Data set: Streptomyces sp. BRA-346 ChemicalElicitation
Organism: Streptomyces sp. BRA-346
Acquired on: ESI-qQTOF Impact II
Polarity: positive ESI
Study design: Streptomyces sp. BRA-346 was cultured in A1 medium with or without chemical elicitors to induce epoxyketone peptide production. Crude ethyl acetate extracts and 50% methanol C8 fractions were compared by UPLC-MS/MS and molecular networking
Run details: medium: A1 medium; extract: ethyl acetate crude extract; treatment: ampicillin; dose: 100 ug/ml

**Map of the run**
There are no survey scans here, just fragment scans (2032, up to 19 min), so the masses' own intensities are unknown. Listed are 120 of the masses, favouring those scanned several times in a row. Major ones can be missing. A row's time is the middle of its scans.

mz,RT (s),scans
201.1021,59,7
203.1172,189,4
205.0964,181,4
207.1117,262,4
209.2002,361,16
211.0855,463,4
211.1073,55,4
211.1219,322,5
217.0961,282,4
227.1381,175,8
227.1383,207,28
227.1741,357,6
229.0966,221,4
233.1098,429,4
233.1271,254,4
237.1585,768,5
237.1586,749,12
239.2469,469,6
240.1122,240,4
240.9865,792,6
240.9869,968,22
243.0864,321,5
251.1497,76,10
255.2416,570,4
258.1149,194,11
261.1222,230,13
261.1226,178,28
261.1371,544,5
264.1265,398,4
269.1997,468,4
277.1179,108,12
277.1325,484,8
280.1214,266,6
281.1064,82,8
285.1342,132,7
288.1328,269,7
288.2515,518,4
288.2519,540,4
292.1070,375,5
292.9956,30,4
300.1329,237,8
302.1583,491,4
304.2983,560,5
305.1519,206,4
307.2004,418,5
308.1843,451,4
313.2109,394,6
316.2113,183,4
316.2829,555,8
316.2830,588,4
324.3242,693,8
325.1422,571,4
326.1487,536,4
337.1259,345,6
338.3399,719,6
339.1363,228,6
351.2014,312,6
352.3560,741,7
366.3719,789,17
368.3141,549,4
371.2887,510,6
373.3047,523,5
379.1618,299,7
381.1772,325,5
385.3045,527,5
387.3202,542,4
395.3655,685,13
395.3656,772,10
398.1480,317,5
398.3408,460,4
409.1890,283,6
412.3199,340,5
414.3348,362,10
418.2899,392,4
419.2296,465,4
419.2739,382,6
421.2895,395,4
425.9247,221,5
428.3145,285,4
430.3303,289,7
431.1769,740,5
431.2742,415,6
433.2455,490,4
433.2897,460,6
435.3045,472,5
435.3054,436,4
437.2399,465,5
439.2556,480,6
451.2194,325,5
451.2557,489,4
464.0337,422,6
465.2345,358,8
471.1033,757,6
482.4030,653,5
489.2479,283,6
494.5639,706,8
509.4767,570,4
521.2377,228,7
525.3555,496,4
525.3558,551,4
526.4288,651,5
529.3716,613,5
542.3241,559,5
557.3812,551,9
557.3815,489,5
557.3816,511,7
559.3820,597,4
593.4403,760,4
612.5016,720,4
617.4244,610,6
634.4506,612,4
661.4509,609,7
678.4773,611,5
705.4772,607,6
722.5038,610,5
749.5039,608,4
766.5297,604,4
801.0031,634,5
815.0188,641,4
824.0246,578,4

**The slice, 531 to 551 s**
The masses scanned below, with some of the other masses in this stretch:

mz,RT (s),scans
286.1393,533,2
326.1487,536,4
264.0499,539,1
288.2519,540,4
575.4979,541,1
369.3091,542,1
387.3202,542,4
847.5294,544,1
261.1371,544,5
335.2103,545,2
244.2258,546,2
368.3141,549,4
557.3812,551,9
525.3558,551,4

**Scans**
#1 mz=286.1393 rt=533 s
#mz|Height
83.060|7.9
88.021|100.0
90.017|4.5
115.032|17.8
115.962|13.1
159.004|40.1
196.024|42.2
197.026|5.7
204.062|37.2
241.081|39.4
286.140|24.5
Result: Ion C13H24N3S2+, likely [M+H]+ of C13H23N3S2; structure open.
Possible structures for C13H23N3S2 [M+H]+ (probability):
  CN(C)C(=S)C(=NC1CCCCC1)C(=S)N(C)C (in silico): 19%
  none of these: 81%
Fragment ions:
  m/z 286.140 C13H24N3S2+ precursor
  m/z 241.081 C11H17N2S2+
  m/z 204.062 C7H14N3S2+
  m/z 159.004 C5H7N2S2+
  m/z 115.962 C3H2NS2+
  m/z 115.032 C4H7N2S+
  m/z 88.021 C3H6NS+
  m/z 83.060 C4H7N2+

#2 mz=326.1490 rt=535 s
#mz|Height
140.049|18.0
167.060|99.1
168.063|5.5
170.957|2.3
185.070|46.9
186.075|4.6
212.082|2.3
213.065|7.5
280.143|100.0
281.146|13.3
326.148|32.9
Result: Ion C18H20N3O3+, likely [M+H]+ of C18H19N3O3; structure open.
Possible structures for C18H19N3O3 [M+H]+ (probability):
  CCC(C)C(NC(=O)c1cc2c(cn1)[nH]c1ccccc12)C(=O)O: 12%
  CCC(C)C(NC(=O)c1nccc2c1[nH]c1ccccc12)C(=O)O (in silico): 9%
  CC(C)CC(NC(=O)c1cc2c(cn1)[nH]c1ccccc12)C(=O)O: 5%
  none of these: 74%
Fragment ions:
  m/z 326.148 C18H20N3O3+ precursor
  m/z 280.143 C17H18N3O+
  m/z 213.065 C12H9N2O2+
  m/z 185.070 C11H9N2O+
  m/z 167.060 C11H7N2+
  m/z 140.049 C10H6N+

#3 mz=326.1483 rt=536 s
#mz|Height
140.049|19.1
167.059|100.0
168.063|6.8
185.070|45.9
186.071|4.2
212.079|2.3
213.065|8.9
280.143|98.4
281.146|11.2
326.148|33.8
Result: Ion C18H20N3O3+, likely [M+H]+ of C18H19N3O3; structure open.
Possible structures for C18H19N3O3 [M+H]+ (probability):
  CCC(C)C(NC(=O)c1cc2c(cn1)[nH]c1ccccc12)C(=O)O: 12%
  CCC(C)C(NC(=O)c1nccc2c1[nH]c1ccccc12)C(=O)O (in silico): 9%
  CC(C)CC(NC(=O)c1cc2c(cn1)[nH]c1ccccc12)C(=O)O: 5%
  none of these: 74%
Fragment ions:
  m/z 326.148 C18H20N3O3+ precursor
  m/z 280.143 C17H18N3O+
  m/z 213.065 C12H9N2O2+
  m/z 185.070 C11H9N2O+
  m/z 167.059 C11H7N2+
  m/z 140.049 C10H6N+

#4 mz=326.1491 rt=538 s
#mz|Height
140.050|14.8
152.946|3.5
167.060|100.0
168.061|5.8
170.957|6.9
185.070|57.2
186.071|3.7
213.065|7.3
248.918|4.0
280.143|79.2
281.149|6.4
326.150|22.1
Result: Ion C18H20N3O3+, likely [M+H]+ of C18H19N3O3; structure open.
Possible structures for C18H19N3O3 [M+H]+ (probability):
  CCC(C)C(NC(=O)c1cc2c(cn1)[nH]c1ccccc12)C(=O)O: 12%
  CCC(C)C(NC(=O)c1nccc2c1[nH]c1ccccc12)C(=O)O (in silico): 9%
  CC(C)CC(NC(=O)c1cc2c(cn1)[nH]c1ccccc12)C(=O)O: 5%
  none of these: 74%
Fragment ions:
  m/z 326.150 C18H20N3O3+ precursor
  m/z 280.143 C17H18N3O+
  m/z 213.065 C12H9N2O2+
  m/z 185.070 C11H9N2O+
  m/z 167.060 C11H7N2+
  m/z 140.050 C10H6N+

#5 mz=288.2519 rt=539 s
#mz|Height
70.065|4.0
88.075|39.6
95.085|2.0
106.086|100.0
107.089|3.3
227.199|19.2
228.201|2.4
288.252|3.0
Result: Composition C16H34NO3+; not identified further. Likely class: Fatty Acyls.
Fragment ions:
  m/z 288.252 C16H34NO3+ precursor
  m/z 227.199 C14H27O2+
  m/z 106.086 C4H12NO2+
  m/z 88.075 C4H10NO+
  m/z 70.065 C4H8N+

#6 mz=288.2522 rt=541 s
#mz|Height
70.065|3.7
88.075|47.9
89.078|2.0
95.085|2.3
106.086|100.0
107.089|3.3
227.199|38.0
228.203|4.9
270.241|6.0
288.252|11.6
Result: Neutral formula C16H33NO3 ([M+H]+); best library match Lauryl diethanolamide, SMILES CCCCCCCCCCCC(=O)N(CCO)CCO. The spectrum does not place double bonds or branches. (Fatty Acyls).
Fragment ions:
  m/z 288.252 C16H34NO3+ precursor
  m/z 270.241 C16H32NO2+
  m/z 227.199 C14H27O2+
  m/z 106.086 C4H12NO2+
  m/z 88.075 C4H10NO+
  m/z 70.065 C4H8N+

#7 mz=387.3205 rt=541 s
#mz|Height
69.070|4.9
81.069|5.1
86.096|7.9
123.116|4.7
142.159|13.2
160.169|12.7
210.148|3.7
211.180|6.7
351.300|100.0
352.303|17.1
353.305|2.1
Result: Ion C21H43N2O4+, likely [M+H]+ of C21H42N2O4; structure open. Likely class: Carboxylic acids and derivatives.
Fragment ions:
  m/z 351.300 C21H39N2O2+
  m/z 211.180 C12H23N2O+
  m/z 160.169 C9H22NO+
  m/z 142.159 C9H20N+
  m/z 123.116 C9H15+
  m/z 86.096 C5H12N+
  m/z 81.069 C6H9+
  m/z 69.070 C5H9+

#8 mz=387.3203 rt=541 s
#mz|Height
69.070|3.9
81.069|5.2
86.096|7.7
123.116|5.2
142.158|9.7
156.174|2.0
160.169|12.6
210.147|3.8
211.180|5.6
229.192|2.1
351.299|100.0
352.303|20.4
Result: Ion C21H43N2O4+, likely [M+H]+ of C21H42N2O4; structure open. Likely class: Carboxylic acids and derivatives.
Fragment ions:
  m/z 351.299 C21H39N2O2+
  m/z 211.180 C12H23N2O+
  m/z 160.169 C9H22NO+
  m/z 142.158 C9H20N+
  m/z 123.116 C9H15+
  m/z 86.096 C5H12N+
  m/z 81.069 C6H9+

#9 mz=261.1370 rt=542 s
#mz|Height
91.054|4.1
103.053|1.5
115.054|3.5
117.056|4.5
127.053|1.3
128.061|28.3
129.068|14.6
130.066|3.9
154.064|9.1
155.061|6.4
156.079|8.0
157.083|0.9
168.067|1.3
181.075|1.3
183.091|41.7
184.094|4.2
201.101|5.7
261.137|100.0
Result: [M+H]+ of C18H16N2; a weak lead is 2,5-dibenzylpyrazine, c1ccc(Cc2cnc(Cc3ccccc3)cn2)cc1 or something close to it.
Possible structures for C18H16N2 [M+H]+ (probability):
  2,5-dibenzylpyrazine, c1ccc(Cc2cnc(Cc3ccccc3)cn2)cc1: 37%
  4,6-dibenzylpyrimidine, c1ccc(Cc2cc(Cc3ccccc3)ncn2)cc1: 4%
  none of these: 59%
Fragment ions:
  m/z 261.137 C18H17N2+ precursor
  m/z 183.091 C12H11N2+
  m/z 156.079 C11H10N+
  m/z 154.064 C11H8N+
  m/z 129.068 C10H9+
  m/z 128.061 C10H8+•
  m/z 117.056 C8H7N+•
  m/z 115.054 C9H7+
  m/z 91.054 C7H7+

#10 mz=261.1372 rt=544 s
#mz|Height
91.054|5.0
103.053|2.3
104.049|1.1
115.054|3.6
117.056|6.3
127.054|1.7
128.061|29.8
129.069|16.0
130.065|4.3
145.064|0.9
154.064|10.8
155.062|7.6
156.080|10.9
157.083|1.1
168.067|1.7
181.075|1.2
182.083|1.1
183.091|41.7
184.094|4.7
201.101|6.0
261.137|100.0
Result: [M+H]+ of C18H16N2; a weak lead is 2,5-dibenzylpyrazine, c1ccc(Cc2cnc(Cc3ccccc3)cn2)cc1 or something close to it.
Possible structures for C18H16N2 [M+H]+ (probability):
  2,5-dibenzylpyrazine, c1ccc(Cc2cnc(Cc3ccccc3)cn2)cc1: 37%
  4,6-dibenzylpyrimidine, c1ccc(Cc2cc(Cc3ccccc3)ncn2)cc1: 4%
  none of these: 59%
Fragment ions:
  m/z 261.137 C18H17N2+ precursor
  m/z 183.091 C12H11N2+
  m/z 156.080 C11H10N+
  m/z 154.064 C11H8N+
  m/z 129.069 C10H9+
  m/z 128.061 C10H8+•
  m/z 127.054 C10H7+
  m/z 117.056 C8H7N+•
  m/z 115.054 C9H7+
  m/z 103.053 C8H7+
  m/z 91.054 C7H7+

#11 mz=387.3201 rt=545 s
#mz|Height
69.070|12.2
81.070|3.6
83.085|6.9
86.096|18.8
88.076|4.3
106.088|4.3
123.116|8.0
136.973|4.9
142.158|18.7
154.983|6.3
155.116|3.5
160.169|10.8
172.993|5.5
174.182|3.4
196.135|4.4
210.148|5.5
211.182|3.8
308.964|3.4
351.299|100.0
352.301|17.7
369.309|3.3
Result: Ion C21H43N2O4+, likely [M+H]+ of C21H42N2O4; structure open. Likely class: Carboxylic acids and derivatives.
Fragment ions:
  m/z 351.299 C21H39N2O2+
  m/z 210.148 C12H20NO2+
  m/z 160.169 C9H22NO+
  m/z 142.158 C9H20N+
  m/z 123.116 C9H15+
  m/z 88.076 C4H10NO+
  m/z 86.096 C5H12N+
  m/z 83.085 C6H11+
  m/z 69.070 C5H9+

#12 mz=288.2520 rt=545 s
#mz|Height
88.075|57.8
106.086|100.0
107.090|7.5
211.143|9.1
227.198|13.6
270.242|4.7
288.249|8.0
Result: Composition C16H34NO3+; not identified further. Likely class: Fatty Acyls.
Fragment ions:
  m/z 288.249 C16H34NO3+ precursor
  m/z 270.242 C16H32NO2+
  m/z 227.198 C14H27O2+
  m/z 106.086 C4H12NO2+
  m/z 88.075 C4H10NO+

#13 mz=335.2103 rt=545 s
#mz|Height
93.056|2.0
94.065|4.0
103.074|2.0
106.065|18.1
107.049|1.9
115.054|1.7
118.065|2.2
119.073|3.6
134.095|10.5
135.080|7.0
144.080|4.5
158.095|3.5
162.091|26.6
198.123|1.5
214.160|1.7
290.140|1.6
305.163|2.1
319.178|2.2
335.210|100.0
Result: Tentative composition C22H27N2O+.
Fragment ions:
  m/z 335.210 C22H27N2O+ precursor
  m/z 319.178 C21H23N2O+
  m/z 305.163 C20H21N2O+
  m/z 162.091 C10H12NO+
  m/z 158.095 C11H12N+
  m/z 144.080 C10H10N+
  m/z 135.080 C9H11O+
  m/z 134.095 C9H12N+
  m/z 119.073 C8H9N+•
  m/z 118.065 C8H8N+
  m/z 115.054 C9H7+
  m/z 107.049 C7H7O+
  m/z 106.065 C7H8N+
  m/z 94.065 C6H8N+

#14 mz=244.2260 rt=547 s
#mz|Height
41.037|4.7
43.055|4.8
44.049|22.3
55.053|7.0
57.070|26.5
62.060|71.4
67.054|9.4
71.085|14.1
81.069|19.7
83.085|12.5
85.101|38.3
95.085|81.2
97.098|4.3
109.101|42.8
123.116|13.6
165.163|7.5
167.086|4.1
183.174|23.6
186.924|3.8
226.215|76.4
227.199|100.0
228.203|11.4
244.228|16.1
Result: C14H29NO2, seen as [M+H]+. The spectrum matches N-lauroylethanolamine, CCCCCCCCCCCC(=O)NCCO (MSI level 2). Chain, branch and double-bond positions are not determined. (Organic nitrogen compounds / Organonitrogen compounds).
Fragment ions:
  m/z 244.228 C14H30NO2+ precursor
  m/z 227.199 C14H27O2+
  m/z 226.215 C14H28NO+
  m/z 183.174 C12H23O+
  m/z 123.116 C9H15+
  m/z 109.101 C8H13+
  m/z 95.085 C7H11+
  m/z 85.101 C6H13+
  m/z 83.085 C6H11+
  m/z 81.069 C6H9+
  m/z 71.085 C5H11+
  m/z 67.054 C5H7+
  m/z 62.060 C2H8NO+
  m/z 57.070 C4H9+

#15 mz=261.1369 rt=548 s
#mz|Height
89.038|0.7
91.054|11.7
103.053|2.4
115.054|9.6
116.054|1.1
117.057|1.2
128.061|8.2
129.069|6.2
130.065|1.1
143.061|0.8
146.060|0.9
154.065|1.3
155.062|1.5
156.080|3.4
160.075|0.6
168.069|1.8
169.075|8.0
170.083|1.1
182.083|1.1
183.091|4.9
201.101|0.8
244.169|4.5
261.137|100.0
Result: Ion C18H17N2+, likely [M+H]+ of C18H16N2; structure open.
Fragment ions:
  m/z 261.137 C18H17N2+ precursor
  m/z 183.091 C12H11N2+
  m/z 169.075 C11H9N2+
  m/z 156.080 C11H10N+
  m/z 154.065 C11H8N+
  m/z 129.069 C10H9+
  m/z 128.061 C10H8+•
  m/z 115.054 C9H7+
  m/z 103.053 C8H7+
  m/z 91.054 C7H7+
  m/z 89.038 C7H5+

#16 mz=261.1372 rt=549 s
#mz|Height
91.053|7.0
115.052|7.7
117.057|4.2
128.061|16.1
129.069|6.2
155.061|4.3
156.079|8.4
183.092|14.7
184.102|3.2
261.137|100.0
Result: [M+H]+ of C18H16N2; a weak lead is 2,5-dibenzylpyrazine, c1ccc(Cc2cnc(Cc3ccccc3)cn2)cc1 or something close to it.
Possible structures for C18H16N2 [M+H]+ (probability):
  2,5-dibenzylpyrazine, c1ccc(Cc2cnc(Cc3ccccc3)cn2)cc1: 36%
  4,6-dibenzylpyrimidine, c1ccc(Cc2cc(Cc3ccccc3)ncn2)cc1: 4%
  none of these: 60%
Fragment ions:
  m/z 261.137 C18H17N2+ precursor
  m/z 156.079 C11H10N+
  m/z 129.069 C10H9+
  m/z 128.061 C10H8+•
  m/z 117.057 C8H7N+•
  m/z 91.053 C7H7+

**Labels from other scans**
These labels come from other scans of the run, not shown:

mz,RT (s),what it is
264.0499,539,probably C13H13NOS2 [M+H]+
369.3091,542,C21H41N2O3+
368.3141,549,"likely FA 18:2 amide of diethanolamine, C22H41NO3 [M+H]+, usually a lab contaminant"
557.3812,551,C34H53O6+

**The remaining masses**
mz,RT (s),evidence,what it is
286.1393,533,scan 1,probably C13H23N3S2 [M+H]+
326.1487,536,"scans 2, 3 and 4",probably C18H19N3O3 [M+H]+
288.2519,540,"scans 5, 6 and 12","putatively Lauryl diethanolamide or an isomer, C16H33NO3 [M+H]+, usually a lab contaminant"
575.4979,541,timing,"probably [2M+H]+ of the molecule that gives 288.2519 (putatively Lauryl diethanolamide or an isomer), usually a lab contaminant"
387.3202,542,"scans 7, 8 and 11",probably C21H42N2O4 [M+H]+
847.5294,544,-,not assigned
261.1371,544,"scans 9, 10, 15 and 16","tentatively 2,5-dibenzylpyrazine or an isomer, C18H16N2 [M+H]+"
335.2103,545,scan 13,tentatively C22H27N2O+
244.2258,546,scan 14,"putatively N-lauroylethanolamine or an isomer, C14H29NO2 [M+H]+"
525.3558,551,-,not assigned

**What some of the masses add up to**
- At 540 s, 2 masses probably come from one molecule, putatively Lauryl diethanolamide or an isomer (C16H33NO3), usually a lab contaminant: 288.2519 [M+H]+ and 575.4979 [2M+H]+.